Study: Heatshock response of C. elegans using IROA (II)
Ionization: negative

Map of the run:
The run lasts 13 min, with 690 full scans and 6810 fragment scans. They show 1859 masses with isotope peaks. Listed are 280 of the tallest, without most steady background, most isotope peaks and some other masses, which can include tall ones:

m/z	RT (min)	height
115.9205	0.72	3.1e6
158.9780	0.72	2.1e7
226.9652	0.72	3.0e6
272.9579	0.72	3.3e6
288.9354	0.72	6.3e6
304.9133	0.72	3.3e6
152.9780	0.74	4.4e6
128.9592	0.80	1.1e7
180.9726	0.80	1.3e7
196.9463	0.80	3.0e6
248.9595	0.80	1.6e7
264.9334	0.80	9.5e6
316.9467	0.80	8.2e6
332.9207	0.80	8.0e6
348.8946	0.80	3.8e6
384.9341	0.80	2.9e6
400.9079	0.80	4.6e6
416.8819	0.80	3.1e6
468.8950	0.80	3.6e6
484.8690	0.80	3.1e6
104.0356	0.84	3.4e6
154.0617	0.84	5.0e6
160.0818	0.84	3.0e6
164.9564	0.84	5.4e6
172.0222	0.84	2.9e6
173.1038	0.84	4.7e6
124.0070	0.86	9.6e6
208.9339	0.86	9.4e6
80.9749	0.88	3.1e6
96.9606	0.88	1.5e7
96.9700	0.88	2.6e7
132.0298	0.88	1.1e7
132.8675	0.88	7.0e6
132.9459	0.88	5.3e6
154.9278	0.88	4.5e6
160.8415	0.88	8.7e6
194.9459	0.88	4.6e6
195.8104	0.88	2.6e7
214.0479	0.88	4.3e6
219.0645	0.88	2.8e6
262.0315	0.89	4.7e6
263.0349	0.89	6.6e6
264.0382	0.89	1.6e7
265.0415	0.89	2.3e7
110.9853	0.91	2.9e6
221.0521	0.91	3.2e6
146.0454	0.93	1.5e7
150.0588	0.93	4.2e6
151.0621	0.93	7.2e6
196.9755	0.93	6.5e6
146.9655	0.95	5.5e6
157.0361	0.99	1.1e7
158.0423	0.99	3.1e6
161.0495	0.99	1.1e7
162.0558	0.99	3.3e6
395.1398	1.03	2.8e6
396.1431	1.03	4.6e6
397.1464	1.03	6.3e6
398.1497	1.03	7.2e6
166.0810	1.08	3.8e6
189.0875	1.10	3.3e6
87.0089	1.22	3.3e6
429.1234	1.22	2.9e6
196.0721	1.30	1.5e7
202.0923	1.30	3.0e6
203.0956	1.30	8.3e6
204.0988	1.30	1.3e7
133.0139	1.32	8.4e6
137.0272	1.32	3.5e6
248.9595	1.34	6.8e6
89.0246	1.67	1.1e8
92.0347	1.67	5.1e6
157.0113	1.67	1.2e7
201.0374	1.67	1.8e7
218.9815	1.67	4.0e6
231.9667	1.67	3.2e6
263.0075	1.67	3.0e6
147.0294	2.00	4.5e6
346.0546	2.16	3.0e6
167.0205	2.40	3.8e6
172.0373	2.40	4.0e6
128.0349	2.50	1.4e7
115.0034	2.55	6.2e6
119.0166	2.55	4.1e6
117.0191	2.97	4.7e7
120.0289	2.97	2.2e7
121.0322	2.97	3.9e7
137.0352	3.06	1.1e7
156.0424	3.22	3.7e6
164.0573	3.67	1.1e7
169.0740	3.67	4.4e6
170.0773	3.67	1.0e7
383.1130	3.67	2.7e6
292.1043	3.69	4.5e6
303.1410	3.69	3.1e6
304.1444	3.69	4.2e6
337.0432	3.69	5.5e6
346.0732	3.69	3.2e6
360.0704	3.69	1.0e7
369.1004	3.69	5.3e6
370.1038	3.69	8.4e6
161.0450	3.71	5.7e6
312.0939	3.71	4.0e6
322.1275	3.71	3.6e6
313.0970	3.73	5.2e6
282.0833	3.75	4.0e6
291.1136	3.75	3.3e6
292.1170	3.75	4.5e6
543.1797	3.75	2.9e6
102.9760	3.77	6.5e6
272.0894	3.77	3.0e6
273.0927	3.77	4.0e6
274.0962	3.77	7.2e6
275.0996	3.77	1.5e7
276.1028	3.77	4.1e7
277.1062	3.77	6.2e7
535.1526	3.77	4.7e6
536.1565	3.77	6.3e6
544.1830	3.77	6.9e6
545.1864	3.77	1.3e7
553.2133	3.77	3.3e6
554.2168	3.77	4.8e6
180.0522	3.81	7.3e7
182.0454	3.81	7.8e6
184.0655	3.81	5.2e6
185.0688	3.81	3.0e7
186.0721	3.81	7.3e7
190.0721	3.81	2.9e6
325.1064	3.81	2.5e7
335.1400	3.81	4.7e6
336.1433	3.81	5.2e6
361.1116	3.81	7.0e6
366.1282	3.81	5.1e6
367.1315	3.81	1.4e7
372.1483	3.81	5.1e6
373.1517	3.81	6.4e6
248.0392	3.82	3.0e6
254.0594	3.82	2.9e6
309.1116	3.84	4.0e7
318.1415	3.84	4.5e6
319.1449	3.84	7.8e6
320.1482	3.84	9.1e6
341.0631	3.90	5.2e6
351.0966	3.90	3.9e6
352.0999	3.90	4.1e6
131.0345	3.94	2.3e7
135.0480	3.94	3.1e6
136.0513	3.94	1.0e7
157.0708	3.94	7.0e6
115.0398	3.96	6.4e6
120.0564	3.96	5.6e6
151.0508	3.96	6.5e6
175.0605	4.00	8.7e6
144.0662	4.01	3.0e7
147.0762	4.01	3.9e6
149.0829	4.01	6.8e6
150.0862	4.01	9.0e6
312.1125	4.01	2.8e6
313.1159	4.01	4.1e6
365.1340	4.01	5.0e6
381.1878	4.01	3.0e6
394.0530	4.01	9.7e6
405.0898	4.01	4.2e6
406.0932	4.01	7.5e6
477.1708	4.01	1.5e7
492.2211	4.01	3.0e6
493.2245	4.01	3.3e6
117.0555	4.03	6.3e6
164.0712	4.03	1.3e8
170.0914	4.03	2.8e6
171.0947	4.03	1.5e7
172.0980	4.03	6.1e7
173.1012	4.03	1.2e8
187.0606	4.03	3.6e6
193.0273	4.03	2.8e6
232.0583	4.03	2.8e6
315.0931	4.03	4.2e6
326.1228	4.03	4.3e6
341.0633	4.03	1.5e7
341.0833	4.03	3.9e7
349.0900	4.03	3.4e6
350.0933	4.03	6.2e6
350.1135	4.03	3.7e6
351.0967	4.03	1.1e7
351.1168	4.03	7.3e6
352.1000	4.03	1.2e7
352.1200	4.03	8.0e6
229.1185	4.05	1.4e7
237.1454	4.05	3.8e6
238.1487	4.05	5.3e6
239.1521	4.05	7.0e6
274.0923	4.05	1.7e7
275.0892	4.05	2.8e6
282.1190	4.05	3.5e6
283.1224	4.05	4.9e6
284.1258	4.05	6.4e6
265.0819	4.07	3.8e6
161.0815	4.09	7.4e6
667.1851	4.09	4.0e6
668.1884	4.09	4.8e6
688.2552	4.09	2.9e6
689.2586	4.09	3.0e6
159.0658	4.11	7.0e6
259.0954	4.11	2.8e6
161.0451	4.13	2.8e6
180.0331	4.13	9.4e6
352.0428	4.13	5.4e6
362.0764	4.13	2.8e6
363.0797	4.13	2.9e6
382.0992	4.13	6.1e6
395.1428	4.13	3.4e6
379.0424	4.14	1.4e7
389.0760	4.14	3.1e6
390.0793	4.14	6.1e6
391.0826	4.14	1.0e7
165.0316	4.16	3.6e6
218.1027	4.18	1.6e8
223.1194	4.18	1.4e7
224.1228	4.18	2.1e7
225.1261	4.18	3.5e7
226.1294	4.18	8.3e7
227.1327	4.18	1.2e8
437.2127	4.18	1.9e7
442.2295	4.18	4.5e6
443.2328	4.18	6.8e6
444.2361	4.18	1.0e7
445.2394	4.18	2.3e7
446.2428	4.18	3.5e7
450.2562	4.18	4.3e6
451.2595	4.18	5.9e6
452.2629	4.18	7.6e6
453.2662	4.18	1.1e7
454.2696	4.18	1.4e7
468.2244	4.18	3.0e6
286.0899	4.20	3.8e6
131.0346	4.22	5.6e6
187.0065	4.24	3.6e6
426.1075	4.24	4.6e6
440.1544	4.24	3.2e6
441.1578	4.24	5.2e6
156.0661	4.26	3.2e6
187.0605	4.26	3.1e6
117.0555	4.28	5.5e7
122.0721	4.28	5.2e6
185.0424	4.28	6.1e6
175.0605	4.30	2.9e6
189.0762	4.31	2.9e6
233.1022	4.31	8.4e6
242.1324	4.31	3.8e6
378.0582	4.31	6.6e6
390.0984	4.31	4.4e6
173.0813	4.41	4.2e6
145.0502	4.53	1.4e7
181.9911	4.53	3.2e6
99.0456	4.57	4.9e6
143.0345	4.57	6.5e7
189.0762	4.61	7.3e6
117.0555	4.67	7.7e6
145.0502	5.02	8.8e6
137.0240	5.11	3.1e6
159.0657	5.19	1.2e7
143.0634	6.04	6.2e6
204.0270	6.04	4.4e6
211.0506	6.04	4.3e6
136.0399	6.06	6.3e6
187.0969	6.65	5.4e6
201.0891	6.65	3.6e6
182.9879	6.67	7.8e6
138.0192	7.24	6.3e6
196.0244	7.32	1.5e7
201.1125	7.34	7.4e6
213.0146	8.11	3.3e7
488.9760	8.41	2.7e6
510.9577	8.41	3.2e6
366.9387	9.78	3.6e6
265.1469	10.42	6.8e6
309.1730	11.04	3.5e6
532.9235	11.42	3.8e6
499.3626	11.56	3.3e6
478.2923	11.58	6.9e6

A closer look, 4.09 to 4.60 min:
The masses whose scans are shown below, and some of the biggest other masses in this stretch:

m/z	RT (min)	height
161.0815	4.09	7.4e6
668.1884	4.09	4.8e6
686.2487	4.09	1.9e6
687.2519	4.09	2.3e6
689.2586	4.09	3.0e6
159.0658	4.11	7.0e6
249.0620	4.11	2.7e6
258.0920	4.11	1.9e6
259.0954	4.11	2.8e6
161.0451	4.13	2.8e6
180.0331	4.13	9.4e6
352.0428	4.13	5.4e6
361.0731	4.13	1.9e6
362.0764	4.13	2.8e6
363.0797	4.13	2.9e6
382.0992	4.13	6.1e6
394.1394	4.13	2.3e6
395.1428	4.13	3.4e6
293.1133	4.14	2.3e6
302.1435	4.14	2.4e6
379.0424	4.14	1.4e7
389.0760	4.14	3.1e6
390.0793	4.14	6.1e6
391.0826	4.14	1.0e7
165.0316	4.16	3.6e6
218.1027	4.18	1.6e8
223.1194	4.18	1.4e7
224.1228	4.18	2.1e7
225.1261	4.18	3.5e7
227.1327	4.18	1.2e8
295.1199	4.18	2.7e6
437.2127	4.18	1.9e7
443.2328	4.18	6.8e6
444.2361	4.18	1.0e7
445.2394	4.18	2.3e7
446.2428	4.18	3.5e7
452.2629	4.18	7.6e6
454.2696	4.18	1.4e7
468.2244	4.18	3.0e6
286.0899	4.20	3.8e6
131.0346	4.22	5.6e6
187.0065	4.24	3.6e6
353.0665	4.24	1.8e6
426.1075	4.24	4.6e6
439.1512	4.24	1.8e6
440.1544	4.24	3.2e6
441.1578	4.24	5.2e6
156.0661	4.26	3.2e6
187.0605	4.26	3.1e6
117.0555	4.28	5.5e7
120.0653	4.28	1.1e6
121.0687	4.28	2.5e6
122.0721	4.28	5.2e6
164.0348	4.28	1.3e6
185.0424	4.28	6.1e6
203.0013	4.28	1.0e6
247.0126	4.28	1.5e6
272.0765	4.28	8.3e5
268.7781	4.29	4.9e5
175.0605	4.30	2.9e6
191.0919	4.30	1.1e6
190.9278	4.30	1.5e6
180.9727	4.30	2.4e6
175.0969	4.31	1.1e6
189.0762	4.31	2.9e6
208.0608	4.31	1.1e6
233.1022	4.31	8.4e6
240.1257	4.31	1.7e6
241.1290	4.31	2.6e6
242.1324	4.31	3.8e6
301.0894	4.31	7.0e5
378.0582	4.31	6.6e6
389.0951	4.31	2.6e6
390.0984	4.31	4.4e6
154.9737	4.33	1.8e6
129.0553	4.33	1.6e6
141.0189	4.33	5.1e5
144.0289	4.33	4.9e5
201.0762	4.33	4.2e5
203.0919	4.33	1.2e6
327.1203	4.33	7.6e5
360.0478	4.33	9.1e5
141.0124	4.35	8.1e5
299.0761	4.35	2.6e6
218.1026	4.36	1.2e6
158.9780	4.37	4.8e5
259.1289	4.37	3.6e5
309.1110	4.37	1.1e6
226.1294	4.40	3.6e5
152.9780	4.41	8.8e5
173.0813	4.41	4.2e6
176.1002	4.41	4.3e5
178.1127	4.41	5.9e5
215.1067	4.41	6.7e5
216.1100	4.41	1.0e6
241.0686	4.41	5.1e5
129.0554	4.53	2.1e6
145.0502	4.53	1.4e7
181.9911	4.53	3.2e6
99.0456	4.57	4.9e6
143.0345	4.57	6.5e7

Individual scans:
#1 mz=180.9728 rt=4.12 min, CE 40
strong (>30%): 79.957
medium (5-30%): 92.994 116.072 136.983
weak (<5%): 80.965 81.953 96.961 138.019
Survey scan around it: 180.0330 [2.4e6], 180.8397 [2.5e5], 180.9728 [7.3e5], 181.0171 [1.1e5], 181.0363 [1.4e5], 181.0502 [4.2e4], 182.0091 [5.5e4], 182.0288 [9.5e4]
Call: Reads as inorganic or metal-containing ion. Estimated probability 0.65.

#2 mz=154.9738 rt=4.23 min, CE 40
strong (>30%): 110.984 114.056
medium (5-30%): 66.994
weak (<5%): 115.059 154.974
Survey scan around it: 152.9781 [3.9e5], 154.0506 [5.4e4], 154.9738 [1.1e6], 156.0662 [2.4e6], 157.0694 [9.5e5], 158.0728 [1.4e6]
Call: Losses from the precursor: CO2 to 110.984. No confident formula. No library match.

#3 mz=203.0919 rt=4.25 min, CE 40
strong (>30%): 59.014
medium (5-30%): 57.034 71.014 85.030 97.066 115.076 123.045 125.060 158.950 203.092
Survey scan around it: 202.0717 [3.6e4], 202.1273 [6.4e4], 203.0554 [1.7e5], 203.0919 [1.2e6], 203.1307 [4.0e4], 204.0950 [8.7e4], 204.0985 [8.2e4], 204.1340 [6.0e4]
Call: C9H15O5-; most likely C9H16O5 as [M-H]-. No structure assigned. Estimated probability 0.95.
Assigned peaks: 203.092 C9H15O5- precursor | 125.060 C7H9O2- (loss of C2H6O3) | 123.045 C7H7O2- | 115.076 C6H11O2- (loss of C3H4O3) | 97.066 C6H9O- | 85.030 C4H5O2- | 71.014 C3H3O2- | 59.014 C2H3O2- | 57.034 C3H5O-

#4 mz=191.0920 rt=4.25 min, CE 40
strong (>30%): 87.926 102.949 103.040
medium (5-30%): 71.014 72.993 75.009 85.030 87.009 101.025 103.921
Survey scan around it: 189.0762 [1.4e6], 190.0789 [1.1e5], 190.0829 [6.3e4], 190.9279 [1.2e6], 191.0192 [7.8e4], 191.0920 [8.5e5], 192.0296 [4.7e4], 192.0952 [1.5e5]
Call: Ion formula probably C8H15O5-. Much of the strong signal is not assigned to this ion. The spectrum may be mixed.

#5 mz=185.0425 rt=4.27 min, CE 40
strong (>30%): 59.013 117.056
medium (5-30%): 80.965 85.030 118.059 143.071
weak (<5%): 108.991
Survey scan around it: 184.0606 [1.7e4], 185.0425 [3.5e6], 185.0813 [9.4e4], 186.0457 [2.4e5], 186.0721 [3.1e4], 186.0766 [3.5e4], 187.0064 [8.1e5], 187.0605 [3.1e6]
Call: C6H10NaO5-; most likely C5H10O3 as [M-H+HCOONa]-. No structure assigned. This ion alone may not settle the call. Estimated probability 0.92.
Assigned peaks: 117.056 C5H9O3- (loss of CHNaO2) | 108.991 C3H2NaO3- (loss of C3H8O2) | 85.030 C4H5O2- | 59.013 C2H3O2-

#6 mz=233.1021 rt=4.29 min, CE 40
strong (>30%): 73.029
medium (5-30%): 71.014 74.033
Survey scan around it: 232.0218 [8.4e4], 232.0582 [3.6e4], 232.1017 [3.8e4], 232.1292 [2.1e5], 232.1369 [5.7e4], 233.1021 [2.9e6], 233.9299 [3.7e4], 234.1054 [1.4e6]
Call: No confident formula. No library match.

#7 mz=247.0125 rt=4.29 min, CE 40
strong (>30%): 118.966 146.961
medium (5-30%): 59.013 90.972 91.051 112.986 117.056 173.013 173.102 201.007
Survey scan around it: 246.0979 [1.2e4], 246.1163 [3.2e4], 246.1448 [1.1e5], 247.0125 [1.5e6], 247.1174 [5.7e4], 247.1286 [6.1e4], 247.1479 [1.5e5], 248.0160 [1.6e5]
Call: Losses from the precursor: CH2O2 to 201.007. No confident formula. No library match.

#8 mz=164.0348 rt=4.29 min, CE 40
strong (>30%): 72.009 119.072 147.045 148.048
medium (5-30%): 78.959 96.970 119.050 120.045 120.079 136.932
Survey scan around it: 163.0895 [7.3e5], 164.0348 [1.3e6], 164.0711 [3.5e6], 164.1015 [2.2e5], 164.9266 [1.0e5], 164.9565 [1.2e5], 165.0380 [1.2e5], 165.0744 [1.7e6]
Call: C8H6NO3-; most likely C8H7NO3 as [M-H]-. No structure assigned. Much of the strong signal is not assigned to this ion. The spectrum may be mixed.

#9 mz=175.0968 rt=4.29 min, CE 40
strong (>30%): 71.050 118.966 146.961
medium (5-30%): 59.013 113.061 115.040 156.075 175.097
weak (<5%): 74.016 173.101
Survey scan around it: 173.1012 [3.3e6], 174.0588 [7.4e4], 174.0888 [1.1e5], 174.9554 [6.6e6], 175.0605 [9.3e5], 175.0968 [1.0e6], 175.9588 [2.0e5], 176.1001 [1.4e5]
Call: Ion formula probably C8H15O4-. Much of the strong signal is not assigned to this ion. The spectrum may be mixed.

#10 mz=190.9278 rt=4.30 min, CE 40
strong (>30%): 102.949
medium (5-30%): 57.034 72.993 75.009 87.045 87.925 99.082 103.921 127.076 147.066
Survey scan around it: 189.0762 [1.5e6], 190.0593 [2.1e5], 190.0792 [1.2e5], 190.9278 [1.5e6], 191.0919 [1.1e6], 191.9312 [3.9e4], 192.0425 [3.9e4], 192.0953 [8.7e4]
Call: Reads as inorganic or metal-containing ion. This scan alone may not settle the call. Estimated probability 0.78.

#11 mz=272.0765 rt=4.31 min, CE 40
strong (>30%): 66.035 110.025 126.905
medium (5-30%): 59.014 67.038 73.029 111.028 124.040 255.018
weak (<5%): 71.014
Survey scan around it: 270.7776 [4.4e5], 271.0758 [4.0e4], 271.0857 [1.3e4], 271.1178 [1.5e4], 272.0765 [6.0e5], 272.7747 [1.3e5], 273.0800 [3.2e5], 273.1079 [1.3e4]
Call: Losses from the precursor: C6H10O5 to 110.025. No confident formula. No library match.

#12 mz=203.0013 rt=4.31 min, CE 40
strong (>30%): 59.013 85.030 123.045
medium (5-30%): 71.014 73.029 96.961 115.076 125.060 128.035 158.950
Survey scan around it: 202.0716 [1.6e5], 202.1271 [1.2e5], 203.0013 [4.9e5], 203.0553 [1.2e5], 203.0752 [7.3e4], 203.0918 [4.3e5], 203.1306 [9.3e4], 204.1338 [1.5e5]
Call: C7H7O5S-; most likely C7H8O5S as [M-H]-. No structure assigned. Estimated probability 0.99.
Assigned peaks: 123.045 C7H7O2- (loss of SO3) | 96.961 HO4S- | 85.030 C4H5O2- | 73.029 C3H5O2- | 71.014 C3H3O2- | 59.013 C2H3O2-

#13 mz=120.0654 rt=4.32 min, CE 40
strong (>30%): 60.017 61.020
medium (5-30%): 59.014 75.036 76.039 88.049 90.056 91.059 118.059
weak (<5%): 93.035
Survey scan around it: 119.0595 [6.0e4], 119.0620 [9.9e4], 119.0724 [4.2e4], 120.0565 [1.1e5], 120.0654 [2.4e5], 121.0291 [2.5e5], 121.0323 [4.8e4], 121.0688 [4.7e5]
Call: Losses from the precursor: CH2O to 90.056. No confident formula. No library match.

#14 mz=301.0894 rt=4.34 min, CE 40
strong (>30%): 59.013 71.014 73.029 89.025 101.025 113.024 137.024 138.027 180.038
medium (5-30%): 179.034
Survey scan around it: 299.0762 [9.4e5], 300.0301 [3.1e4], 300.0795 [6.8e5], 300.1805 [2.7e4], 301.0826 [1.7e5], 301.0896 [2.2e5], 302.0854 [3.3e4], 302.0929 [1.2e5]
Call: No confident formula. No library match.

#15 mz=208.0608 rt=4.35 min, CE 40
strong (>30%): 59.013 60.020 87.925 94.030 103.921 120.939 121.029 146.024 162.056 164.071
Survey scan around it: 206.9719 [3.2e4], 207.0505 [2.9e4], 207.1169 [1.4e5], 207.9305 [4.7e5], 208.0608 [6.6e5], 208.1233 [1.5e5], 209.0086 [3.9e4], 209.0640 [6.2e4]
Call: The ion is C10H10NO4-. Much of the strong signal is not assigned to this ion.

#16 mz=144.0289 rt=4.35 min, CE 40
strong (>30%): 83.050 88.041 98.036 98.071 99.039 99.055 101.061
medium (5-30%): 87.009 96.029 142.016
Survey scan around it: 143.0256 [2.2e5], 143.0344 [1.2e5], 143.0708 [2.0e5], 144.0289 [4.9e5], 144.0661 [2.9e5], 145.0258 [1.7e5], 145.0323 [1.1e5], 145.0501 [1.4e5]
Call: No confident formula. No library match.

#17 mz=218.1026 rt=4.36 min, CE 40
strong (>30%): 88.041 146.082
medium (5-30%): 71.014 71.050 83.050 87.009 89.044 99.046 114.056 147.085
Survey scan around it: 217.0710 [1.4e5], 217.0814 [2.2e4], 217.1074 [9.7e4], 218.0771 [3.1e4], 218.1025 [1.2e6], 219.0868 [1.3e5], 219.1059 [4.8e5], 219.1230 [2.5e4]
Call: Tentative: pantothenic acid (C9H17NO5, [M-H]-), CC(C)(CO)C(O)C(=O)NCCC(=O)O, or a close isomer. (Organic oxygen compounds > Organooxygen compounds).
Assigned peaks: 146.082 C6H12NO3- (loss of C3H4O2) | 99.046 C5H7O2- | 88.041 C3H6NO2- | 71.050 C4H7O- | 71.014 C3H3O2-

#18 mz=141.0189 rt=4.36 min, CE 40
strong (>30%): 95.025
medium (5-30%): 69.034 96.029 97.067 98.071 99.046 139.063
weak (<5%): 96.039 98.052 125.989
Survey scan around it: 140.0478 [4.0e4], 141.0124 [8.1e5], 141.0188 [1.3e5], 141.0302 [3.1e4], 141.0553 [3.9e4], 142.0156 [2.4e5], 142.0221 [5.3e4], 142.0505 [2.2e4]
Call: No confident formula. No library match. The spectrum may be mixed.

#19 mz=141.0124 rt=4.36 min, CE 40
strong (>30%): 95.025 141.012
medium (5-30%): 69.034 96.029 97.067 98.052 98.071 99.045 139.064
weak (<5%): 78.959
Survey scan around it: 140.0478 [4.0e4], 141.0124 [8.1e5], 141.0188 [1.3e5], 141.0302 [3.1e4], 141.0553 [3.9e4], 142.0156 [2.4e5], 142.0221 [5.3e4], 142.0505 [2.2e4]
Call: No confident formula. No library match.

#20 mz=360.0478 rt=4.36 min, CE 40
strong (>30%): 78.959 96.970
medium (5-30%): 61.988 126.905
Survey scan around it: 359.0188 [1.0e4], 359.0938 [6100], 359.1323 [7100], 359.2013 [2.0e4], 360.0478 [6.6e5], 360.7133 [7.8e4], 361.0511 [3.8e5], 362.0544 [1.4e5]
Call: No confident formula. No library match.

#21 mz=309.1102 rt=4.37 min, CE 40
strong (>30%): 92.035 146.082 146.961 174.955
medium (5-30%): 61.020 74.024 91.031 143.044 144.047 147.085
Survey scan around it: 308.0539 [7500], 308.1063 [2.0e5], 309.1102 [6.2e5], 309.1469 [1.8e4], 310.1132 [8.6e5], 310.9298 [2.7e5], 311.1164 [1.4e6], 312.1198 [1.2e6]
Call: No confident formula. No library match.

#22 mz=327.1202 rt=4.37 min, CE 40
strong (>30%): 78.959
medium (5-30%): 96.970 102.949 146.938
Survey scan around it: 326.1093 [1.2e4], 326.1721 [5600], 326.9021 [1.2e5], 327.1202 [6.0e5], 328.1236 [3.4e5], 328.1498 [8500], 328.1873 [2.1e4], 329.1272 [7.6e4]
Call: No confident formula. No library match.

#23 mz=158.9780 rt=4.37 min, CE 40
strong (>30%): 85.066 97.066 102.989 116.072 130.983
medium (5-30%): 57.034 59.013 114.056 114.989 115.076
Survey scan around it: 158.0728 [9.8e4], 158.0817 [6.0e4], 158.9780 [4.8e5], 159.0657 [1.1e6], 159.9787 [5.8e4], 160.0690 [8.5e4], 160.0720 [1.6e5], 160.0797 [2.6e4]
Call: Losses from the precursor: CO to 130.983. No confident formula. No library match. The spectrum may be mixed.

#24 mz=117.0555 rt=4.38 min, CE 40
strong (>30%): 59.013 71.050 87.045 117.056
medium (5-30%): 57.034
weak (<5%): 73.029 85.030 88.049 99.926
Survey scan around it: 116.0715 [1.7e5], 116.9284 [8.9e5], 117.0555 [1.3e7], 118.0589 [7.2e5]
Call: Appears at about the same time as scan 5, and together they fit one molecule, C5H10O3, as [M-H+HCOONa]- there and [M-H]- here. So this ion is probably C5H9O3-.
Assigned peaks: 117.056 C5H9O3- precursor | 87.045 C4H7O2- (loss of CH2O) | 71.050 C4H7O- (loss of CH2O2) | 59.013 C2H3O2- (loss of C3H6O) | 57.034 C3H5O- (loss of C2H4O2)

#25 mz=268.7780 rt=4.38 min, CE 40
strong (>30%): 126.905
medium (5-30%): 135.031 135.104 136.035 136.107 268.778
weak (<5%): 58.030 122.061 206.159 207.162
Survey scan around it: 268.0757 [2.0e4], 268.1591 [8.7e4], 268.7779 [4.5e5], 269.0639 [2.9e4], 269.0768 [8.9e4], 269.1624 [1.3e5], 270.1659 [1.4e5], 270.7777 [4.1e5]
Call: Reads as inorganic or metal-containing ion. This scan alone may not settle the call. Estimated probability 0.78.

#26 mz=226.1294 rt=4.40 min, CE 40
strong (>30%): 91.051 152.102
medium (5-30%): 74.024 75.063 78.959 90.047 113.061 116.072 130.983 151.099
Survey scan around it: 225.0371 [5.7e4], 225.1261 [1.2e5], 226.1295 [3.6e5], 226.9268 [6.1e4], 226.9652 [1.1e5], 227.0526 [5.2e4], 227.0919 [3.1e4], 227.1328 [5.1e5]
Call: Losses from the precursor: C2H5NO2 to 151.099. No confident formula. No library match.

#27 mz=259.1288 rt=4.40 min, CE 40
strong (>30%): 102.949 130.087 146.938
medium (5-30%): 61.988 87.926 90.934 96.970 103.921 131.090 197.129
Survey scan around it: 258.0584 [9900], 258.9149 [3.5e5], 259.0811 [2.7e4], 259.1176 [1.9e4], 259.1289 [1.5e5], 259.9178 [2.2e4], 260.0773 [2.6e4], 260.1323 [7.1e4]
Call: Losses from the precursor: C5H7NO3 to 130.087. No confident formula. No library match. The spectrum may be mixed.

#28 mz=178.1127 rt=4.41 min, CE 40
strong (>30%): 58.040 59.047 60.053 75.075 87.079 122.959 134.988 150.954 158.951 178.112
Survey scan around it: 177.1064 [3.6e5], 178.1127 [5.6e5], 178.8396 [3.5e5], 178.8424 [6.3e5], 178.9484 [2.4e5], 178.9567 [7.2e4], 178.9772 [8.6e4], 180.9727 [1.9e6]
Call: No confident formula. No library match. The spectrum may be mixed.

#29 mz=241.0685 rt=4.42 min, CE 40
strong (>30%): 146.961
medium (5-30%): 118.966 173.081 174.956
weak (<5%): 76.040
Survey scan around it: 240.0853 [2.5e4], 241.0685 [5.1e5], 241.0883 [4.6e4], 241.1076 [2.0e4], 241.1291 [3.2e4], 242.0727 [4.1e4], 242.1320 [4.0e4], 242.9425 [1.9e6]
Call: The ion is C9H14NaO6-. This ion alone may not settle the call. Much of the strong signal is not assigned to this ion.

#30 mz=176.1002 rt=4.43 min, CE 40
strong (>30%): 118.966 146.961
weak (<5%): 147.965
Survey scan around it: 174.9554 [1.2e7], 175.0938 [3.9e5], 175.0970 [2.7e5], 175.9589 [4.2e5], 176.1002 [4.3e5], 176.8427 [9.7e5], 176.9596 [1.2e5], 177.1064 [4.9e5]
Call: Ion formula probably C8H15O4-. What was isolated is the M+1 isotope of that ion. The spectrum may be mixed.

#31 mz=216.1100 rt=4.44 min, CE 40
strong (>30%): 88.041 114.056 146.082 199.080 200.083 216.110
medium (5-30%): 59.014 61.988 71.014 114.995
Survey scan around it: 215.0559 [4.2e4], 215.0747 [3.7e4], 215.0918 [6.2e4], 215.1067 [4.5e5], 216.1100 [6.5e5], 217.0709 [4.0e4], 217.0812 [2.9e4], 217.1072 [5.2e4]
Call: No confident formula. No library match.

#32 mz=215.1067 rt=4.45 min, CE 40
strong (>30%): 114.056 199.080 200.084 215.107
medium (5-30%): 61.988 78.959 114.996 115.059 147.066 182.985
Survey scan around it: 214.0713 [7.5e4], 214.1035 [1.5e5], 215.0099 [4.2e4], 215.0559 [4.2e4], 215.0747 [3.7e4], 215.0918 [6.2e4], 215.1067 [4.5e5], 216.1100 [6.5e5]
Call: No confident formula. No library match.

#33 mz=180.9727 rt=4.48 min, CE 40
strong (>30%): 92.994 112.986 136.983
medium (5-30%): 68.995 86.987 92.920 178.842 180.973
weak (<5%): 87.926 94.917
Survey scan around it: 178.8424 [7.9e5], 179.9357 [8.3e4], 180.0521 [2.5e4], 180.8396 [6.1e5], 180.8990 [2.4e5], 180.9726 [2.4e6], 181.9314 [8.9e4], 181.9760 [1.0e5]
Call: Reads as inorganic or metal-containing ion. Estimated probability 0.80.

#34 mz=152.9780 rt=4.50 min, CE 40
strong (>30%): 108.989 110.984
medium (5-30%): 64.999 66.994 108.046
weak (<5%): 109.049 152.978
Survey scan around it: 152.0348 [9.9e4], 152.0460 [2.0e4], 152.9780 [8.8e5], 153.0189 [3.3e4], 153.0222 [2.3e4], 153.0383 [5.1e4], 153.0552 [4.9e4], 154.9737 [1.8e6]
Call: Losses from the precursor: CO2 to 108.989. No confident formula. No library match.

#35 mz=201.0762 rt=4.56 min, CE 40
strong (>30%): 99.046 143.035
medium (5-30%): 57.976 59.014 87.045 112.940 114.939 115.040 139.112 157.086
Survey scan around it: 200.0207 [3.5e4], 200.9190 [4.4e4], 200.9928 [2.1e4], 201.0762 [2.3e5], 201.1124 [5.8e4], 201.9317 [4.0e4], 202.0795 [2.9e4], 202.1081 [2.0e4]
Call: The ion is C9H13O5-. Estimated probability 0.97.
Assigned peaks: 157.086 C8H13O3- (loss of CO2) | 143.035 C6H7O4- (loss of C3H6O) | 115.040 C5H7O3- (loss of C4H6O2) | 99.046 C5H7O2- | 87.045 C4H7O2- | 59.014 C2H3O2-

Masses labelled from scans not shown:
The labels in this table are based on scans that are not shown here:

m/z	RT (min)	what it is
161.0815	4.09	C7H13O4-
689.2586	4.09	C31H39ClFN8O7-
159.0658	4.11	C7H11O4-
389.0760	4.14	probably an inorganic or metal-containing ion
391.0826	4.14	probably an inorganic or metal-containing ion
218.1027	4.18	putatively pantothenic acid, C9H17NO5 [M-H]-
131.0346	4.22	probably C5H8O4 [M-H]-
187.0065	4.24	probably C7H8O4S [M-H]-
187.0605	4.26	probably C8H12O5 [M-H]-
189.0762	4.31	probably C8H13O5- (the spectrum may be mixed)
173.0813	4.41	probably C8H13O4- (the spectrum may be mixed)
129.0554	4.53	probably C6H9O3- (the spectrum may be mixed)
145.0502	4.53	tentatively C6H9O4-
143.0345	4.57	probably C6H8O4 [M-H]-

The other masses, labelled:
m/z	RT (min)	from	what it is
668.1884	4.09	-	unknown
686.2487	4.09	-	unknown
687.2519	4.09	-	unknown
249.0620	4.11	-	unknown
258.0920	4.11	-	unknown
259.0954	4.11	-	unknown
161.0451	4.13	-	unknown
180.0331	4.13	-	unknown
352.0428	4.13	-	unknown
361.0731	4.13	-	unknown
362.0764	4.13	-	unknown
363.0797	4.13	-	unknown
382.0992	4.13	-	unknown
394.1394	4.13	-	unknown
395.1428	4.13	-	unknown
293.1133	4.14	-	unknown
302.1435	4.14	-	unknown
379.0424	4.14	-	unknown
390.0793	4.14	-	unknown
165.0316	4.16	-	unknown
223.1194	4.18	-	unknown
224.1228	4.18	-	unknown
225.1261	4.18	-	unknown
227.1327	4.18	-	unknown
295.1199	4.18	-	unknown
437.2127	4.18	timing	probably [2M-H]- of the molecule that gives 218.1027 (putatively pantothenic acid)
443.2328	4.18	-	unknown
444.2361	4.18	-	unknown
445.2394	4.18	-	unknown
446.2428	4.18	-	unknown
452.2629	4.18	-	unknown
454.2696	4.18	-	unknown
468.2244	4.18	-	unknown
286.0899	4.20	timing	probably [M-H+HCOONa]- of the molecule that gives 218.1027 (putatively pantothenic acid)
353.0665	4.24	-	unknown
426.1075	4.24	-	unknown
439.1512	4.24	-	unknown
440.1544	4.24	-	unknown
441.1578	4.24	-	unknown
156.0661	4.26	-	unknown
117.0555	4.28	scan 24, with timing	probably [M-H]- of the molecule that gives 185.0424 (C5H10O3)
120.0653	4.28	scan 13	unknown
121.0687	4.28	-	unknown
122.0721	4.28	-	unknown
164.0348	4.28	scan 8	probably C8H7NO3 [M-H]- (the spectrum may be mixed)
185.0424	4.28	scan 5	probably C5H10O3 [M-H+HCOONa]-
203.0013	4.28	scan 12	probably C7H8O5S [M-H]-
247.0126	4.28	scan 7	unknown
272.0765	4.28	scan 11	unknown
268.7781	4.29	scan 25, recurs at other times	probably an inorganic or metal-containing ion (perhaps background, or a peak's tail)
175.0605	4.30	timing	probably [M+HCOO]- of the molecule that gives 189.0762 (C6H10O3)
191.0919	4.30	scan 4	tentatively C8H15O5- (the spectrum may be mixed)
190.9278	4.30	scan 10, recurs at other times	probably an inorganic or metal-containing ion (perhaps background, or a peak's tail)
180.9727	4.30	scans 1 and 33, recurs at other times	probably an inorganic or metal-containing ion (perhaps background, or a peak's tail)
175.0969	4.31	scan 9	tentatively C8H15O4- (the spectrum may be mixed)
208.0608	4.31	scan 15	probably C10H10NO4- (the spectrum may be mixed)
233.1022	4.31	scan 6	unknown
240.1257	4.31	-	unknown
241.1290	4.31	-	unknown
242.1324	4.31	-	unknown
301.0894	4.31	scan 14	unknown
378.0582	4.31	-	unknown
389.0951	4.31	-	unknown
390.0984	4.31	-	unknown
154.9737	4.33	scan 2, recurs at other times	unknown (perhaps background, or a peak's tail)
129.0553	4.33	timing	probably [M-H]- of the molecule that gives 189.0762 (C6H10O3)
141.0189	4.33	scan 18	unknown
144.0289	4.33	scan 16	unknown
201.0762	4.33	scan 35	C9H13O5-
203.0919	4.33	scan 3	probably C9H16O5 [M-H]-
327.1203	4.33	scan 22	unknown
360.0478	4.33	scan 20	unknown
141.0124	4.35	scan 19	unknown
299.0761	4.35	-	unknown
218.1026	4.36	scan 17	tentatively pantothenic acid or an isomer, C9H17NO5 [M-H]-
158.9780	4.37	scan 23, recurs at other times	unknown (perhaps background, or a peak's tail)
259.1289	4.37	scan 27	unknown
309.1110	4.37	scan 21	unknown
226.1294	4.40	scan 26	unknown
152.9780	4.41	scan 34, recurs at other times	unknown (perhaps background, or a peak's tail)
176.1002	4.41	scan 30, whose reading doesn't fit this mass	unknown
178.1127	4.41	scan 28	unknown
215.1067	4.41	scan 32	unknown
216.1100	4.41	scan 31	unknown
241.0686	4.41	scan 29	probably C9H14NaO6- (the spectrum may be mixed)
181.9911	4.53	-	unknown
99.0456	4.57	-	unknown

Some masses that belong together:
- At 4.18 min, 3 masses probably come from one molecule, putatively pantothenic acid (C9H17NO5): 218.1027 [M-H]-, 286.0899 [M-H+HCOONa]- and 437.2127 [2M-H]-.
- At 4.28 min, 2 masses probably come from one molecule, C5H10O3: 185.0424 [M-H+HCOONa]- and 117.0555 [M-H]-.
- At 4.31 min, 3 masses probably come from one molecule, C6H10O3: 189.0762 [M+CH3COO]-, 129.0553 [M-H]- and 175.0605 [M+HCOO]-.